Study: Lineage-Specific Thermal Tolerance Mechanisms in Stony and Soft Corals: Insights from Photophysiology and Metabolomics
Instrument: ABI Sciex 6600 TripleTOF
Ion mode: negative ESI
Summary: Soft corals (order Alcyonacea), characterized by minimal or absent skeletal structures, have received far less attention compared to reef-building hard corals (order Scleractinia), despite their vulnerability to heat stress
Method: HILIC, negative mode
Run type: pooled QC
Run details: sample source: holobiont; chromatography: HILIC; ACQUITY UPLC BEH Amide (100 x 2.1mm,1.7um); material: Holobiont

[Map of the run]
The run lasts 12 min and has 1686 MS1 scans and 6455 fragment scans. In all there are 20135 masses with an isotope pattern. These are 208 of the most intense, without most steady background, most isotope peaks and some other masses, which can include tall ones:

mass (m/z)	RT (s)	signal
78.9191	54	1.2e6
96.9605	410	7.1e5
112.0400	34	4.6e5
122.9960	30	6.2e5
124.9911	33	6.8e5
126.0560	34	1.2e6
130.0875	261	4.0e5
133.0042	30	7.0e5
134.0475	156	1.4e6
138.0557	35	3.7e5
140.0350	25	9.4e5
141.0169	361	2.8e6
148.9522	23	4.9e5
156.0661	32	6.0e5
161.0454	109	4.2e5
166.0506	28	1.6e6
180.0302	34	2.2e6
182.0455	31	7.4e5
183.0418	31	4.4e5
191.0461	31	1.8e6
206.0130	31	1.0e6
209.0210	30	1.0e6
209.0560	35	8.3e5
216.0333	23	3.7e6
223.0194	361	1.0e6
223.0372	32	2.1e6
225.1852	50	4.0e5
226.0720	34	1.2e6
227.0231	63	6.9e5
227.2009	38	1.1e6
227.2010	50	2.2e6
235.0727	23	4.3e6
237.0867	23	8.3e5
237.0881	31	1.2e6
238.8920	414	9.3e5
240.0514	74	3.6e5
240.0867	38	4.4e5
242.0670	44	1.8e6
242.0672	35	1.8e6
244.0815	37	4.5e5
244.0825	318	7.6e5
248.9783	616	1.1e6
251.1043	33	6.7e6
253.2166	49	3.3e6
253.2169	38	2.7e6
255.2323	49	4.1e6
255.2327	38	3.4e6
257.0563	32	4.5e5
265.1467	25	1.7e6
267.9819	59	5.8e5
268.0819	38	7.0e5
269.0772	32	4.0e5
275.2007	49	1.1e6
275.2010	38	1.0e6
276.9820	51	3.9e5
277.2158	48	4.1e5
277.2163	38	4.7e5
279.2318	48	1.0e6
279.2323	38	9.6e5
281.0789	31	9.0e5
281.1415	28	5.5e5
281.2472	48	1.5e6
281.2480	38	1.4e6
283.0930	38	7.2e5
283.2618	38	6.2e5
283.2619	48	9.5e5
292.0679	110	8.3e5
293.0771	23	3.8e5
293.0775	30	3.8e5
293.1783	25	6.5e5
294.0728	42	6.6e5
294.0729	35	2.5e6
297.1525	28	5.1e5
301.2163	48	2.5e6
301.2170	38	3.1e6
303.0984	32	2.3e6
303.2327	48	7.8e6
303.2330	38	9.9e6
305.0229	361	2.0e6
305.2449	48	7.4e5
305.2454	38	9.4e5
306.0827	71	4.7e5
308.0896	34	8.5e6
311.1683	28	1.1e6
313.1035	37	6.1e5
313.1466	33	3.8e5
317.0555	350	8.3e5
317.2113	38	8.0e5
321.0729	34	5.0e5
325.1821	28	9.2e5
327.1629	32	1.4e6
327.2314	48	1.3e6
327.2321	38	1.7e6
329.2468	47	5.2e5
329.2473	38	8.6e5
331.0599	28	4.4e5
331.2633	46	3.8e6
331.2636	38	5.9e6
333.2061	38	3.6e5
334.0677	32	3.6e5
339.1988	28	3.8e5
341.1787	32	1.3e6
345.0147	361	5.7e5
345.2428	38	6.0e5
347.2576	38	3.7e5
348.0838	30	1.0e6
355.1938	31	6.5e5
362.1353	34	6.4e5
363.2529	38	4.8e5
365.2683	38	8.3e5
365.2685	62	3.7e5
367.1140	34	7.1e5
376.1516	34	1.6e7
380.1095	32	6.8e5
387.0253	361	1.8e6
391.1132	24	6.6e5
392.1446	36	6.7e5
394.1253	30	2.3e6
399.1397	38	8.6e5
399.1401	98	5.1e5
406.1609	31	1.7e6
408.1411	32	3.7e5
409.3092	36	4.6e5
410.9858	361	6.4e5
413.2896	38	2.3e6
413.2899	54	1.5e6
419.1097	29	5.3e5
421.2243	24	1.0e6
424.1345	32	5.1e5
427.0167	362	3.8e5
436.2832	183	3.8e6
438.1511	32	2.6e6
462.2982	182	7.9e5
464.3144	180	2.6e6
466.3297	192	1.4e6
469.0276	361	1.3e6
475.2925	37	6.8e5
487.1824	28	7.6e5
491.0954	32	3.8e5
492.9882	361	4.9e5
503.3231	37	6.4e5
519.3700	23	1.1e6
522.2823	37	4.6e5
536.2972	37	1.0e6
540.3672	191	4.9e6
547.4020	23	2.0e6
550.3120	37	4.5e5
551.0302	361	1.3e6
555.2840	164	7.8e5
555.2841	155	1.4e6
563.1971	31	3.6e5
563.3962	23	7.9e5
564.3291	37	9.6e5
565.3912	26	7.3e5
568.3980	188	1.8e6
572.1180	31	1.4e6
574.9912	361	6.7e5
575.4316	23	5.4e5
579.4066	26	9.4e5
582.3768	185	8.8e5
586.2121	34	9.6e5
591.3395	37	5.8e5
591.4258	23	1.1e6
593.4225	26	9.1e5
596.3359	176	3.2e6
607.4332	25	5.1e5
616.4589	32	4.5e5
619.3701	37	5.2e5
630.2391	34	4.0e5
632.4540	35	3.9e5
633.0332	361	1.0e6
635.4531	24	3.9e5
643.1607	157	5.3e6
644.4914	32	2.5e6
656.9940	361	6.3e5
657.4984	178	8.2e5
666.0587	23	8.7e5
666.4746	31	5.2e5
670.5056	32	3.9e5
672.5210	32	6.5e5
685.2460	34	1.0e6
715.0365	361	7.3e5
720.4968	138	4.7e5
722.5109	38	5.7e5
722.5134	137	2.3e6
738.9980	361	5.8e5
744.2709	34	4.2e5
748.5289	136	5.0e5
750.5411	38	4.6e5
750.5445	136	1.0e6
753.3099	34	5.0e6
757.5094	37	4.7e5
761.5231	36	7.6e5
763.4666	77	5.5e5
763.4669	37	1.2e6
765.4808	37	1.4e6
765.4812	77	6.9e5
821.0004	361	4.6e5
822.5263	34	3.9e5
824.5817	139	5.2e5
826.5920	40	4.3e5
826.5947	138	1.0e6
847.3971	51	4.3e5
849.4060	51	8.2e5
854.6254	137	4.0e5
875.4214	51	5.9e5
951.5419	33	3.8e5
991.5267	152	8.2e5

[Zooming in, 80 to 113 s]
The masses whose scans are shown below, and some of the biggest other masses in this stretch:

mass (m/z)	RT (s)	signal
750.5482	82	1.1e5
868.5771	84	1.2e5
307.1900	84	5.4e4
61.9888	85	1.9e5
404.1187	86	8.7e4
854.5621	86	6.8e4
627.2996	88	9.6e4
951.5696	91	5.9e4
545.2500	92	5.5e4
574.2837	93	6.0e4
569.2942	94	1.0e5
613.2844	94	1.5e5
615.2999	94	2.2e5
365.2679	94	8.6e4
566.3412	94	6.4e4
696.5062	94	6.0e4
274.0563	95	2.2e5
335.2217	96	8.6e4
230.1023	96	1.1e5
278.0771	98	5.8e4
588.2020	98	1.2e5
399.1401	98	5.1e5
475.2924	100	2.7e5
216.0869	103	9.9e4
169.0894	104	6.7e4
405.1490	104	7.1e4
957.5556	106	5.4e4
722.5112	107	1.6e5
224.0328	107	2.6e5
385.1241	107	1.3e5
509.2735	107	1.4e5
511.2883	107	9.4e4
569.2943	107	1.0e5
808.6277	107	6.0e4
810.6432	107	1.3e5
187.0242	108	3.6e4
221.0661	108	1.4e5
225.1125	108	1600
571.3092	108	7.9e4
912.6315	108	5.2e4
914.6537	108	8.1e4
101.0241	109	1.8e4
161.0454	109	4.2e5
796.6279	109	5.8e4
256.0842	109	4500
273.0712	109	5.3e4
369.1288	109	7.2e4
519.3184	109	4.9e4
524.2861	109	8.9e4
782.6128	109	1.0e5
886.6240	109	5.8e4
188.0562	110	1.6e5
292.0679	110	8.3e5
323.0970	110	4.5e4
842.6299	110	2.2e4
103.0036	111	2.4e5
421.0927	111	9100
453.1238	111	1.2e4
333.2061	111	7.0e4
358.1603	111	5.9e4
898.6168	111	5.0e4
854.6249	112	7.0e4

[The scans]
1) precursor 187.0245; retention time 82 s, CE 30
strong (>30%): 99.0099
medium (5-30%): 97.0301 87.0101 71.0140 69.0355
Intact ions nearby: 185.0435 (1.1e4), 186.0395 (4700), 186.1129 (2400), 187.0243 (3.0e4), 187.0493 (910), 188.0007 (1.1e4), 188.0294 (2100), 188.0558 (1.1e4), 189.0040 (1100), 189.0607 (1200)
Composition C7H7O6-; not identified further.

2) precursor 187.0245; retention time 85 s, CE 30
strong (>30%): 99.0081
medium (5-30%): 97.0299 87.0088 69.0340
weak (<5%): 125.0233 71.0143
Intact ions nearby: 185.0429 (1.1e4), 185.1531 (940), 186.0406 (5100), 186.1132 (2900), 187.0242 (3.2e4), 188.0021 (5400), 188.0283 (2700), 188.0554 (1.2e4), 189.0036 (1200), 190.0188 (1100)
Likely formula C7H8O6 ([M-H]-, ion C7H7O6-).
Candidates for C7H8O6 [M-H]-, with the chance of each: 2,4-dioxoheptanedioic acid, O=C(O)CCC(=O)CC(=O)C(=O)O (in silico) (12%); 2,4-dihydroxy-6-methylidene-5-oxooxane-2-carboxylic acid, C=C1OC(O)(C(=O)O)CC(O)C1=O (4%); something else (84%)

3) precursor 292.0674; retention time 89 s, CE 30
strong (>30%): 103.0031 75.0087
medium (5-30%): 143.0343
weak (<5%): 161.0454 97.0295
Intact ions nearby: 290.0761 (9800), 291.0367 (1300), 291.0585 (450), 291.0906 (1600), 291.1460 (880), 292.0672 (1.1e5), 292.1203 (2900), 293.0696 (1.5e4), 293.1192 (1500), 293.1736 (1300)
Tentative formulas, best first: C10H14NO9-, score 0.75; C11H18NO4S2-, score 0.14. If right, neutral C10H15NO9, [M-H]-. Assuming C10H14NO9-: assigned product ions: 161.0454 C6H9O5-, 143.0343 C6H7O4-, 103.0031 C3H3O4-, 97.0295 C5H5O2-, 75.0087 C2H3O3-. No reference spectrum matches.

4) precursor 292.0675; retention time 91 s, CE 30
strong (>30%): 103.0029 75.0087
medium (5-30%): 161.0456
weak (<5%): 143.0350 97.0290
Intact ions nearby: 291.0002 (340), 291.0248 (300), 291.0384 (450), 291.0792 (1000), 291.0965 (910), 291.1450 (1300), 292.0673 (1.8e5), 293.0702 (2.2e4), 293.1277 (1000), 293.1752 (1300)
Fragments with one fitting formula: 103.0029 C3H3O4-, 75.0087 C2H3O3-. Tentative formulas, best first: C10H14NO9-, score 0.73; C11H18NO4S2-, score 0.12. If right, neutral C10H15NO9, [M-H]-. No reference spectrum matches.

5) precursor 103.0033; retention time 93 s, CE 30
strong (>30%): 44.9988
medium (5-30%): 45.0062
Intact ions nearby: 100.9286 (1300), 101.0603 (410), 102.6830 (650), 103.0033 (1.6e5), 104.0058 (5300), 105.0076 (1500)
Best ion formula, uncertain: C3H3O4-. A better scan would help confirm this.

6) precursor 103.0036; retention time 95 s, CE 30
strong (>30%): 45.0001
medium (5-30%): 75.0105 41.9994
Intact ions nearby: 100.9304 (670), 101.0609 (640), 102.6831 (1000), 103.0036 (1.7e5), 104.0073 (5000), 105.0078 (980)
Best ion formula, uncertain: C3H3O4-. Much of the strong signal is not assigned to this ion.

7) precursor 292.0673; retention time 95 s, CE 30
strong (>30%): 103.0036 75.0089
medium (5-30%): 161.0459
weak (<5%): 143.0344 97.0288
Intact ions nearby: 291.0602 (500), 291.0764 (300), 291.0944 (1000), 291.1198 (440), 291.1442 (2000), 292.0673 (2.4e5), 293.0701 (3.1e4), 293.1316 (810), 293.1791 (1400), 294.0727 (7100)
Fragments with one fitting formula: 103.0036 C3H3O4-, 75.0089 C2H3O3-. Tentative formulas, best first: C10H14NO9-, score 0.72. If right, neutral C10H15NO9, [M-H]-. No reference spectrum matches.

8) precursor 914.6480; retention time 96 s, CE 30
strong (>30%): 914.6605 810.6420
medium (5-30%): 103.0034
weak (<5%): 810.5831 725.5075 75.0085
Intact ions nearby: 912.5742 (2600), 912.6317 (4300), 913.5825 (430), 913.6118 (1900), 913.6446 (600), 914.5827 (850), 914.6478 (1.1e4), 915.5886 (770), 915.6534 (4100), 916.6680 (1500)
Best ion formula, uncertain: C50H93NO11P-. Another ion of the same compound would help confirm this.

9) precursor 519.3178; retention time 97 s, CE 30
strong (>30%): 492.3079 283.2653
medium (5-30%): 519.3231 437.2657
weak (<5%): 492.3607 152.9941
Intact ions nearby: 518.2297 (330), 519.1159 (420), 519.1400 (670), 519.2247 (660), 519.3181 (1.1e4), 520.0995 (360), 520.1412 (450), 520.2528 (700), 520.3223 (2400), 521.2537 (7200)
Mass differences fit HCN to 492.3079. Tentative formulas, best first: C25H48N2O7P-, score 0.22; C27H43N4O6-, score 0.18. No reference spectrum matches.

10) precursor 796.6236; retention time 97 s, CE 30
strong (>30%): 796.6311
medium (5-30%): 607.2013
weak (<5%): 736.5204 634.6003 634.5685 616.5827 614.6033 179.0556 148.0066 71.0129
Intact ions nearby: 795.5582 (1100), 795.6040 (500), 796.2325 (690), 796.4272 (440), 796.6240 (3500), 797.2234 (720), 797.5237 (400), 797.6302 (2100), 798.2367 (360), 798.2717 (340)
Mass differences fit C6H10O5 to 634.5685. Composition C46H86NO9-; not identified further. Class: Sphingolipids. A better scan would help confirm this.

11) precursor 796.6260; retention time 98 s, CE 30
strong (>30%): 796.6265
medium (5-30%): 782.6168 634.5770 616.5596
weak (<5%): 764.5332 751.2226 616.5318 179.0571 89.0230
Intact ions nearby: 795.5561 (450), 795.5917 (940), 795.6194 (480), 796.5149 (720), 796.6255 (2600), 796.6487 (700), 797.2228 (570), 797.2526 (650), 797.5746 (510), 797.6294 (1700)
Composition C46H86NO9-; not identified further. Class: Sphingolipids.

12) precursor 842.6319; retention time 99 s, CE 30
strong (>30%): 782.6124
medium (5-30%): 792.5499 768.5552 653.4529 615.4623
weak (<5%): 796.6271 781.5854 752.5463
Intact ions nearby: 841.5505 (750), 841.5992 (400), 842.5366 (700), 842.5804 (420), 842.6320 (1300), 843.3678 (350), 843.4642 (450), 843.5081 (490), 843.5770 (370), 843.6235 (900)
Mass differences fit C2H4O2 to 782.6124. Fragments: 796.6271 C46H86NO9-, 782.6124 C45H84NO9-. Best ion formula, uncertain: C47H88NO11-. The spectrum may be mixed.

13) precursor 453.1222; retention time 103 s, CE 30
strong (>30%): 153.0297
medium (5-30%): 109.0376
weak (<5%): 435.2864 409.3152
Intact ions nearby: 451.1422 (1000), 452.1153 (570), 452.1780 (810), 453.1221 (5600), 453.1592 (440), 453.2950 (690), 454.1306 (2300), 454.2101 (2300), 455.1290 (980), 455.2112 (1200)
Tentative formulas, best first: C22H21N4O5S-, score 0.15. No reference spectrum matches.

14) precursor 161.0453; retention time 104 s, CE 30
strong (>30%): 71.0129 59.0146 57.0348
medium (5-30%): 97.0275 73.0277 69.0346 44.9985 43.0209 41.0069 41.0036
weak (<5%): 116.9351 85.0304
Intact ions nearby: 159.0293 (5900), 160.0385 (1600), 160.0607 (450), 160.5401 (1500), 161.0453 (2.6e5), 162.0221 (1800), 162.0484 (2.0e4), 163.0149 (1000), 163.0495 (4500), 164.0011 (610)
Assigned product ions: 71.0129 C3H3O2-, 69.0346 C4H5O-, 59.0146 C2H3O2-, 57.0348 C3H5O-. Composition C6H9O5-; not identified further.

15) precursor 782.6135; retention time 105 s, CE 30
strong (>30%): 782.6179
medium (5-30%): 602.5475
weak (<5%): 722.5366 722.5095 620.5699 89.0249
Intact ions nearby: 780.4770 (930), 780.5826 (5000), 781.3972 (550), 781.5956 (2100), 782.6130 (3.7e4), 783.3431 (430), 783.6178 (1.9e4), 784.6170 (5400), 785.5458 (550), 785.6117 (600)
Likely formula C45H85NO9 ([M-H]-, ion C45H84NO9-). Class: Sphingolipids.

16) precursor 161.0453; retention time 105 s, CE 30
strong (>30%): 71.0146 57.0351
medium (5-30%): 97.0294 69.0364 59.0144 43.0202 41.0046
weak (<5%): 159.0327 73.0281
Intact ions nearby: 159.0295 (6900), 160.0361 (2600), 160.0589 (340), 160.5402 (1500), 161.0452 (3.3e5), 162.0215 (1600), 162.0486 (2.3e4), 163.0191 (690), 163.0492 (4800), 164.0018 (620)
Likely formula C6H10O5 ([M-H]-, ion C6H9O5-).
Candidates for C6H10O5 [M-H]-, with the chance of each: 5,6-dihydroxy-2-oxohexanoic acid, O=C(O)C(=O)CCC(O)CO (7%); 1,6-anhydro-b-glucose, OC1C2COC(O2)C(O)C1O (4%); 3-hydroxy-5-(hydroxymethyl)oxolane-3-carboxylic acid, O=C(O)C1(O)COC(CO)C1 (3%); something else (86%)

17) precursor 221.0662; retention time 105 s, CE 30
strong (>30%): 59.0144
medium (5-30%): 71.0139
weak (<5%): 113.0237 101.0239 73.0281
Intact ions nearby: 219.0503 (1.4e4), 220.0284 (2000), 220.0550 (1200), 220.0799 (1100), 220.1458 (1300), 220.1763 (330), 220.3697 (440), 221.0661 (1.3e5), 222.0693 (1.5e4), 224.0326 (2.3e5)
Appears at about the same time as scan 16, and the two masses fit one molecule, C6H10O5, as [M-H]- there and [M+CH3COO]- here. The ion is then C8H13O7-.
Candidates for C8H14O7 [M-H]-, with the chance of each: CC(=O)OC(C(=O)CO)C(O)C(O)CO (in silico) (11%); [(3S,4R,5R)-3,4,5,6-tetrahydroxy-2-oxohexyl] acetate, CC(=O)OCC(=O)C(O)C(O)C(O)CO (3%); something else (86%)

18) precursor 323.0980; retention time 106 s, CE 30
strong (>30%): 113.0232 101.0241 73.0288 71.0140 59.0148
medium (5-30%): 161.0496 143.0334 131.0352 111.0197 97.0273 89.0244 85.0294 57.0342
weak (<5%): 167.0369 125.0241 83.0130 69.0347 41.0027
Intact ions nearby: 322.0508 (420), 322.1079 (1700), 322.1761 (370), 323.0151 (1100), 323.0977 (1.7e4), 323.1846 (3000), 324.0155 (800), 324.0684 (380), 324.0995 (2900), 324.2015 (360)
Comes out with scan 16, and the two masses fit one molecule, C6H10O5, as [M-H]- there and [2M-H]- here. That would make the ion C12H19O10-.
Candidates for C12H20O10 [M-H]-, with the chance of each: OC1C2COC3OC(COC(O2)C(O)C1O)C(O)C(O)C3O (17%); OCC1OC(O)C(O)C(O)C1OC1OC2COC(C2O)C1O (3%); something else (80%)

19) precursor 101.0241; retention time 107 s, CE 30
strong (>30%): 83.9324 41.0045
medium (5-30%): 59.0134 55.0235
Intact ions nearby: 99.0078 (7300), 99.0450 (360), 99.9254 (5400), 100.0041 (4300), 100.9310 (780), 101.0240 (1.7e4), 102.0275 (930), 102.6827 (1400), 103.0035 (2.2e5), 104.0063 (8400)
Fragments: 59.0134 C2H3O2-, 41.0045 C2HO-. Composition C4H5O3-; not identified further. Possibly formed in the source.

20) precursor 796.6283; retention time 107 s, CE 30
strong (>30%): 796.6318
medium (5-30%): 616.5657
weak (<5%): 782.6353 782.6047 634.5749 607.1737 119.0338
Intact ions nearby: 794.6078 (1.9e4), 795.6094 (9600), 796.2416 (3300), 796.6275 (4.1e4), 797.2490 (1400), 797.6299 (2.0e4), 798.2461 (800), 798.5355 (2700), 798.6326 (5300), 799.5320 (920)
Mass differences fit C6H10O5 to 634.5749, C6H12O6 to 616.5657. Peaks explained: 634.5749 C40H76NO4-, 616.5657 C40H74NO3-. Likely formula C46H87NO9 ([M-H]-, ion C46H86NO9-). Class: Sphingolipids.

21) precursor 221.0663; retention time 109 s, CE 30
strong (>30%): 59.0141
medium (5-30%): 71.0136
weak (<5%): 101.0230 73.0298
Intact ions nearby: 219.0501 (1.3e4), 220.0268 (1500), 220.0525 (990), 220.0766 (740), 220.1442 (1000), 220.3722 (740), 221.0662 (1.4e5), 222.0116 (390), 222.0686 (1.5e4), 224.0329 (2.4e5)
Appears at about the same time as scan 16, and together they fit one molecule, C6H10O5, as [M-H]- there and [M+CH3COO]- here. The ion is then C8H13O7-.
Candidates for C8H14O7 [M-H]-, with the chance of each: CC(=O)OC(C(=O)CO)C(O)C(O)CO (in silico) (11%); [(3S,4R,5R)-3,4,5,6-tetrahydroxy-2-oxohexyl] acetate, CC(=O)OCC(=O)C(O)C(O)C(O)CO (3%); something else (86%)

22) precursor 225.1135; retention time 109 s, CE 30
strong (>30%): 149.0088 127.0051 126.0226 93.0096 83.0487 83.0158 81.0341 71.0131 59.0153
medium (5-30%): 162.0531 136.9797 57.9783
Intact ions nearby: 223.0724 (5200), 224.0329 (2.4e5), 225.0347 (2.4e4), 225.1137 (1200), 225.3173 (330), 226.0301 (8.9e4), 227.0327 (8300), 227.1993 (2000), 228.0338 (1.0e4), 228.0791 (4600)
Best ion formula, uncertain: C12H17O4-. Much of the strong signal is not assigned to this ion. The spectrum may be mixed.

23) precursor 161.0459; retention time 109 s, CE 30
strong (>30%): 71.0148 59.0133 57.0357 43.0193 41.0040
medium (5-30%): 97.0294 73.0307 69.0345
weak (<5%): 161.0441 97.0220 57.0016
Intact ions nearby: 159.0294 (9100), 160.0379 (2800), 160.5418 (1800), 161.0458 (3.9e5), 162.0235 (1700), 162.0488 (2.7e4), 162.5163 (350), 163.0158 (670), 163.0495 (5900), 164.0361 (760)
Assigned ions: 71.0148 C3H3O2-, 69.0345 C4H5O-, 59.0133 C2H3O2-, 57.0357 C3H5O-, 43.0193 C2H3O-, 41.0040 C2HO-. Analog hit: 2,3,4,5-tetrahydroxy-6-oxohexanoic acid | O=CC(O)C(O)C(O)C(O)C(=O)O | [M-H]- | delta -31.9898 | -O2. (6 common, 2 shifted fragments) Formula C6H10O5, [M-H]-. Treat the relationship as a lead only.

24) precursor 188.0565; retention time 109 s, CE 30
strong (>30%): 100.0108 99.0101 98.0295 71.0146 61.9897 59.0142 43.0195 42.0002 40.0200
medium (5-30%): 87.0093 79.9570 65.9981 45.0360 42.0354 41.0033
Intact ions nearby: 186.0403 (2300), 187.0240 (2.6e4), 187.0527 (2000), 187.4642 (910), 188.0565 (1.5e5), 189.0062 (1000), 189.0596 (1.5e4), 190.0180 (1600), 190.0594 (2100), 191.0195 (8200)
Composition C7H10NO5-; not identified further.

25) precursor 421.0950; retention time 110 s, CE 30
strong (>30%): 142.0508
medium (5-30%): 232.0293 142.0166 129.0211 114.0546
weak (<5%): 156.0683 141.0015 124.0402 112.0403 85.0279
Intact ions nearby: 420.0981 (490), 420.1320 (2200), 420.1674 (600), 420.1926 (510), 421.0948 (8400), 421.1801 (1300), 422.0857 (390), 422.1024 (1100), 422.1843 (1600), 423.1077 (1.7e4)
Fragments with one fitting formula: 142.0508 C6H8NO3-. No formula scored well. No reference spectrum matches.

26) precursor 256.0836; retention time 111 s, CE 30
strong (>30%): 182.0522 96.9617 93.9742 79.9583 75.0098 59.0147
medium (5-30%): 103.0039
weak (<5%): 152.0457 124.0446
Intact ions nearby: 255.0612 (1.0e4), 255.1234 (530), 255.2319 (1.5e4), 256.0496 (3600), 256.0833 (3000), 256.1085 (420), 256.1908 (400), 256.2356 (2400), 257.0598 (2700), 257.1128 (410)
Fragments with one fitting formula: 103.0039 C3H3O4-, 75.0098 C2H3O3-, 59.0147 C2H3O2-. No formula scored well. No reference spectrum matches. The spectrum may be mixed.

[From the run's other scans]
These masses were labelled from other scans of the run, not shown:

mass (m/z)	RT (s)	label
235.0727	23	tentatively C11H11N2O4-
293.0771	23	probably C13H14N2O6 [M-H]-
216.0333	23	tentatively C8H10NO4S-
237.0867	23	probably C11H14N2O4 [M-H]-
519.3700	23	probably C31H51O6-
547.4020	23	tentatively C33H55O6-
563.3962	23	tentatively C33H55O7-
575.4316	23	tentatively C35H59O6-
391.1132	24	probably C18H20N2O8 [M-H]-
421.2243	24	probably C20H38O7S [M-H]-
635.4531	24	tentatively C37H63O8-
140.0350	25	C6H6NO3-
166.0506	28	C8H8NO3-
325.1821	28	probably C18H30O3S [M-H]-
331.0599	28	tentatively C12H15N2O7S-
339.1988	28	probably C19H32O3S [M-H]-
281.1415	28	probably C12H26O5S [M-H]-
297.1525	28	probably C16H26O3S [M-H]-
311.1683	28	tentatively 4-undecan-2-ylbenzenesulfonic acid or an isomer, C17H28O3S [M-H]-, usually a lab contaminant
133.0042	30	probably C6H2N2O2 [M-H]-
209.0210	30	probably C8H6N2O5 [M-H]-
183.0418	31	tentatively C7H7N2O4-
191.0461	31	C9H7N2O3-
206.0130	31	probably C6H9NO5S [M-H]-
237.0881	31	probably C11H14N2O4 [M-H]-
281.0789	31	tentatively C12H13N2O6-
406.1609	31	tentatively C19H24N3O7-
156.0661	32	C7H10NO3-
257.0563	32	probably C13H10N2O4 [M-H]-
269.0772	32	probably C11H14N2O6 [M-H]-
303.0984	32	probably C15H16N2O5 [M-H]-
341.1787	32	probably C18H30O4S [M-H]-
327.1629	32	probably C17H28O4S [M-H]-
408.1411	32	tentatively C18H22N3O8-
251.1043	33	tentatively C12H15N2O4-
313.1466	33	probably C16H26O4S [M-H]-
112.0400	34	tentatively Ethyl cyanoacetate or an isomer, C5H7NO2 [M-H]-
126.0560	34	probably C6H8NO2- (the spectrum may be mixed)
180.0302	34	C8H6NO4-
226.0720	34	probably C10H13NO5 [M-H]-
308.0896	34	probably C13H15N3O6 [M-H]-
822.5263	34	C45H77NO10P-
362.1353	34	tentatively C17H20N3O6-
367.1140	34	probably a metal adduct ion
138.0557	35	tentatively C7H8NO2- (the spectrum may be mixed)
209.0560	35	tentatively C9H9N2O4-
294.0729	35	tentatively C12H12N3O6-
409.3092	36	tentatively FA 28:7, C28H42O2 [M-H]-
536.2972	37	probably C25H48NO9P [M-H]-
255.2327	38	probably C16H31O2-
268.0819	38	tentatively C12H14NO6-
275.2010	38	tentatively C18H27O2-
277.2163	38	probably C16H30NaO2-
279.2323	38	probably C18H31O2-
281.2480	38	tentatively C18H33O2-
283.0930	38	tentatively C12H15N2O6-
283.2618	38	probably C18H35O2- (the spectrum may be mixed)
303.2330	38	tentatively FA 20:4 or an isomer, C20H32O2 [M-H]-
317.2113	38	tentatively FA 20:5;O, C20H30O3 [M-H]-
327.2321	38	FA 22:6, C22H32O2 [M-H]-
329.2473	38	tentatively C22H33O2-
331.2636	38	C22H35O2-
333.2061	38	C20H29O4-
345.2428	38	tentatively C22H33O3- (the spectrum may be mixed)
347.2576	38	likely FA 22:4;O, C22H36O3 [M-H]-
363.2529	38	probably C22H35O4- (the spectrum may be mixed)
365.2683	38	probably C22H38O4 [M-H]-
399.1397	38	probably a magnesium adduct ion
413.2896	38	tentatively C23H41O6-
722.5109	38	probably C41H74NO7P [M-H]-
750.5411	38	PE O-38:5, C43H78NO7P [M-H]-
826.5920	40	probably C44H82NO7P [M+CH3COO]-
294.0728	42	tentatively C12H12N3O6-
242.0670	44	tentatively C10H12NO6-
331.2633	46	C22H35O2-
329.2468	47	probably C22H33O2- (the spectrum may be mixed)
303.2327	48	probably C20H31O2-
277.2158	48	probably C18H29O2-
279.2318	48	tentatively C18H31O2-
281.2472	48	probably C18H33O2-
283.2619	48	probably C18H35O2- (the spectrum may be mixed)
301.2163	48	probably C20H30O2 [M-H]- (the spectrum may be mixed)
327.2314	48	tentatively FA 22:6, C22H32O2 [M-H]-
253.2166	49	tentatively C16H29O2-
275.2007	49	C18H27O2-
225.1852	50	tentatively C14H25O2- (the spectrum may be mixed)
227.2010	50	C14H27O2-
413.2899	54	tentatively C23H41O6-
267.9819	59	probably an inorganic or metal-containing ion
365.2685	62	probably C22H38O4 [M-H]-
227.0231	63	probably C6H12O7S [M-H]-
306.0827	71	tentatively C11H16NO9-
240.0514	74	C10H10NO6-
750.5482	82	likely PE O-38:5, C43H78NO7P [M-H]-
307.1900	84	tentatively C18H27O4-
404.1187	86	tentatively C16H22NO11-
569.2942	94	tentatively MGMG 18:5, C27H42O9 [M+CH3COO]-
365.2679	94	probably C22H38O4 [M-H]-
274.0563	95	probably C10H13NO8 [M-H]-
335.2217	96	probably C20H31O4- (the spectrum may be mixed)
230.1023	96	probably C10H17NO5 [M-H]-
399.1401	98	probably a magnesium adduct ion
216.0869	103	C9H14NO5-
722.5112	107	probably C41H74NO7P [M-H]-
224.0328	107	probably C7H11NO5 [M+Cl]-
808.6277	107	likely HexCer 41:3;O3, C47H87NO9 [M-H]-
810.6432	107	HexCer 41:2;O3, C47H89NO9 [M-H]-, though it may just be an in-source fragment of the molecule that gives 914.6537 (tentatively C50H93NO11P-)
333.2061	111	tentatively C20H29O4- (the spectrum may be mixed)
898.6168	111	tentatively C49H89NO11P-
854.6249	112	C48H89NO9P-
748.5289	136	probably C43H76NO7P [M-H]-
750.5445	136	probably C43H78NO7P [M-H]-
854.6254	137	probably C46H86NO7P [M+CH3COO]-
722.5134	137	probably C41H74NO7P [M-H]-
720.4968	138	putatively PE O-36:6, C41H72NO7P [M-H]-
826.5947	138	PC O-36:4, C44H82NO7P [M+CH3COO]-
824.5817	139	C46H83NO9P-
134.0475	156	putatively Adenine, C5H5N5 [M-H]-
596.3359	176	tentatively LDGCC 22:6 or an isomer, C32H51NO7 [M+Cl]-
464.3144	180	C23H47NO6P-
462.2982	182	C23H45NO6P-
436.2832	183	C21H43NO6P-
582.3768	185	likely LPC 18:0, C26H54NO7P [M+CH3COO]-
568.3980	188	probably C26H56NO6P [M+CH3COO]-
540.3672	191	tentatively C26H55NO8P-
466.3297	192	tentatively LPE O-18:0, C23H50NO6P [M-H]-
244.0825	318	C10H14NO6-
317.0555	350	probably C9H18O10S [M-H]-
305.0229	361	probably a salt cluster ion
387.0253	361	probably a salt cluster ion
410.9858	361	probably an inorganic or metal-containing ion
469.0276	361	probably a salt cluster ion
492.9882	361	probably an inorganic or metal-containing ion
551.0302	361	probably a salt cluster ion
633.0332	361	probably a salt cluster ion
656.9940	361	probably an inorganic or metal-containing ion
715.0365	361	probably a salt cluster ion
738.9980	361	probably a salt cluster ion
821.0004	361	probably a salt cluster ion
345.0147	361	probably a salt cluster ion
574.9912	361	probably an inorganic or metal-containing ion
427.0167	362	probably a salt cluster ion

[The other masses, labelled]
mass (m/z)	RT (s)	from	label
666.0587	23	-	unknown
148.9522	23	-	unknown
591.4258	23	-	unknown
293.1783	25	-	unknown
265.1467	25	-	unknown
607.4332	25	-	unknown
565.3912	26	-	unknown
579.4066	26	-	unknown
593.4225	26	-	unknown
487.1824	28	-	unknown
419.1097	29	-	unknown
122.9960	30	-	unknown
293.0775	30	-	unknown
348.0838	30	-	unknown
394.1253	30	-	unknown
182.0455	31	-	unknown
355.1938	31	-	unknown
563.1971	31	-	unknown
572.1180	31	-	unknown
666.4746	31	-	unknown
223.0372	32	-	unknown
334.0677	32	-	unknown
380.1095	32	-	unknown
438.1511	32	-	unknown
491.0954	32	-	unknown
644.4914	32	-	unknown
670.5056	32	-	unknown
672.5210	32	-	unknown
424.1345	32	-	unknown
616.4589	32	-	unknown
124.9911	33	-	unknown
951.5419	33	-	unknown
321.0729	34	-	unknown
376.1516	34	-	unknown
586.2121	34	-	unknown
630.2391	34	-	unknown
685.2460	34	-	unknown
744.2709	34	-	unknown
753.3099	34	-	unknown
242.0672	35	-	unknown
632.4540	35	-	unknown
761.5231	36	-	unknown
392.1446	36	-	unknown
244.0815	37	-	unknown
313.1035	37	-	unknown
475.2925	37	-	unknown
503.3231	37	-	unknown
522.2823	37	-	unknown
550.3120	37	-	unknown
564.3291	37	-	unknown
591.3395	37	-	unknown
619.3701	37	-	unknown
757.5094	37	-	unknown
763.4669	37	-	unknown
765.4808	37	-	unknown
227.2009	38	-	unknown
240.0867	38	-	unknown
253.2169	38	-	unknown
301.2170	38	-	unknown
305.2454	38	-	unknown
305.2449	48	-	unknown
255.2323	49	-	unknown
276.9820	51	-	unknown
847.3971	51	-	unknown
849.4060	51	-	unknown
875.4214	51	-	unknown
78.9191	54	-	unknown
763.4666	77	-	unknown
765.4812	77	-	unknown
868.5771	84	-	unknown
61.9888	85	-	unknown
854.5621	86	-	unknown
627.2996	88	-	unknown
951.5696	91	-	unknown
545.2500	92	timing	probably [M+Cl]- of the molecule that gives 569.2942 (tentatively MGMG 18:5)
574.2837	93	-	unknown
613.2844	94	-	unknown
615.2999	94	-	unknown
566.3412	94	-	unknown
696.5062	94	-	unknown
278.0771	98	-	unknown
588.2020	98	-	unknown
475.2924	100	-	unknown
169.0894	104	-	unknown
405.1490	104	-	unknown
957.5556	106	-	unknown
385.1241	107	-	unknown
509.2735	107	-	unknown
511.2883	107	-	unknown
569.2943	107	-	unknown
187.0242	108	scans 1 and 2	probably C7H8O6 [M-H]-
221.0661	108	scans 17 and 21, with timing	probably [M+CH3COO]- of the molecule that gives 161.0454 (C6H10O5)
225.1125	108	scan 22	tentatively C12H17O4- (the spectrum may be mixed)
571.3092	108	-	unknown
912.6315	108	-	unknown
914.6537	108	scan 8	tentatively C50H93NO11P-
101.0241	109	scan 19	C4H5O3-
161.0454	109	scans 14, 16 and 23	probably C6H10O5 [M-H]-
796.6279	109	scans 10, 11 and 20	probably C46H87NO9 [M-H]-
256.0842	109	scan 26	unknown
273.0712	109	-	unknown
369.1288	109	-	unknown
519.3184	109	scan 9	unknown
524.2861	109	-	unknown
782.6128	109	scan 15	probably C45H85NO9 [M-H]-
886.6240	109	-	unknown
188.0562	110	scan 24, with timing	probably [M-H]- of the molecule that gives 224.0328 (C7H11NO5)
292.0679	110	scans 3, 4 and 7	unknown
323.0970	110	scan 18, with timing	probably [2M-H]- of the molecule that gives 161.0454 (C6H10O5)
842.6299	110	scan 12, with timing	probably [M+CH3COO]- of the molecule that gives 782.6128 (C45H85NO9)
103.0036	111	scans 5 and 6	tentatively C3H3O4-
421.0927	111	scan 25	unknown
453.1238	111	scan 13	unknown
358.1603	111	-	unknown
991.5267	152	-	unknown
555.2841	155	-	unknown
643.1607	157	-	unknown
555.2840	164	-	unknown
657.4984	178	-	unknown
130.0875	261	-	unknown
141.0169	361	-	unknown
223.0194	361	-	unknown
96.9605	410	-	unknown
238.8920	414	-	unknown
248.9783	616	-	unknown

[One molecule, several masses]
- At 94 s, 2 masses probably come from one molecule, tentatively MGMG 18:5 (C27H42O9): 569.2942 [M+CH3COO]- and 545.2500 [M+Cl]-.
- At 107 s, 2 masses probably come from one molecule, C7H11NO5: 224.0328 [M+Cl]- and 188.0562 [M-H]-.
- At 109 s, 3 masses probably come from one molecule, C6H10O5: 161.0454 [M-H]-, 221.0661 [M+CH3COO]- and 323.0970 [2M-H]-.
- At 109 s, 2 masses probably come from one molecule, C45H85NO9: 782.6128 [M-H]- and 842.6299 [M+CH3COO]-.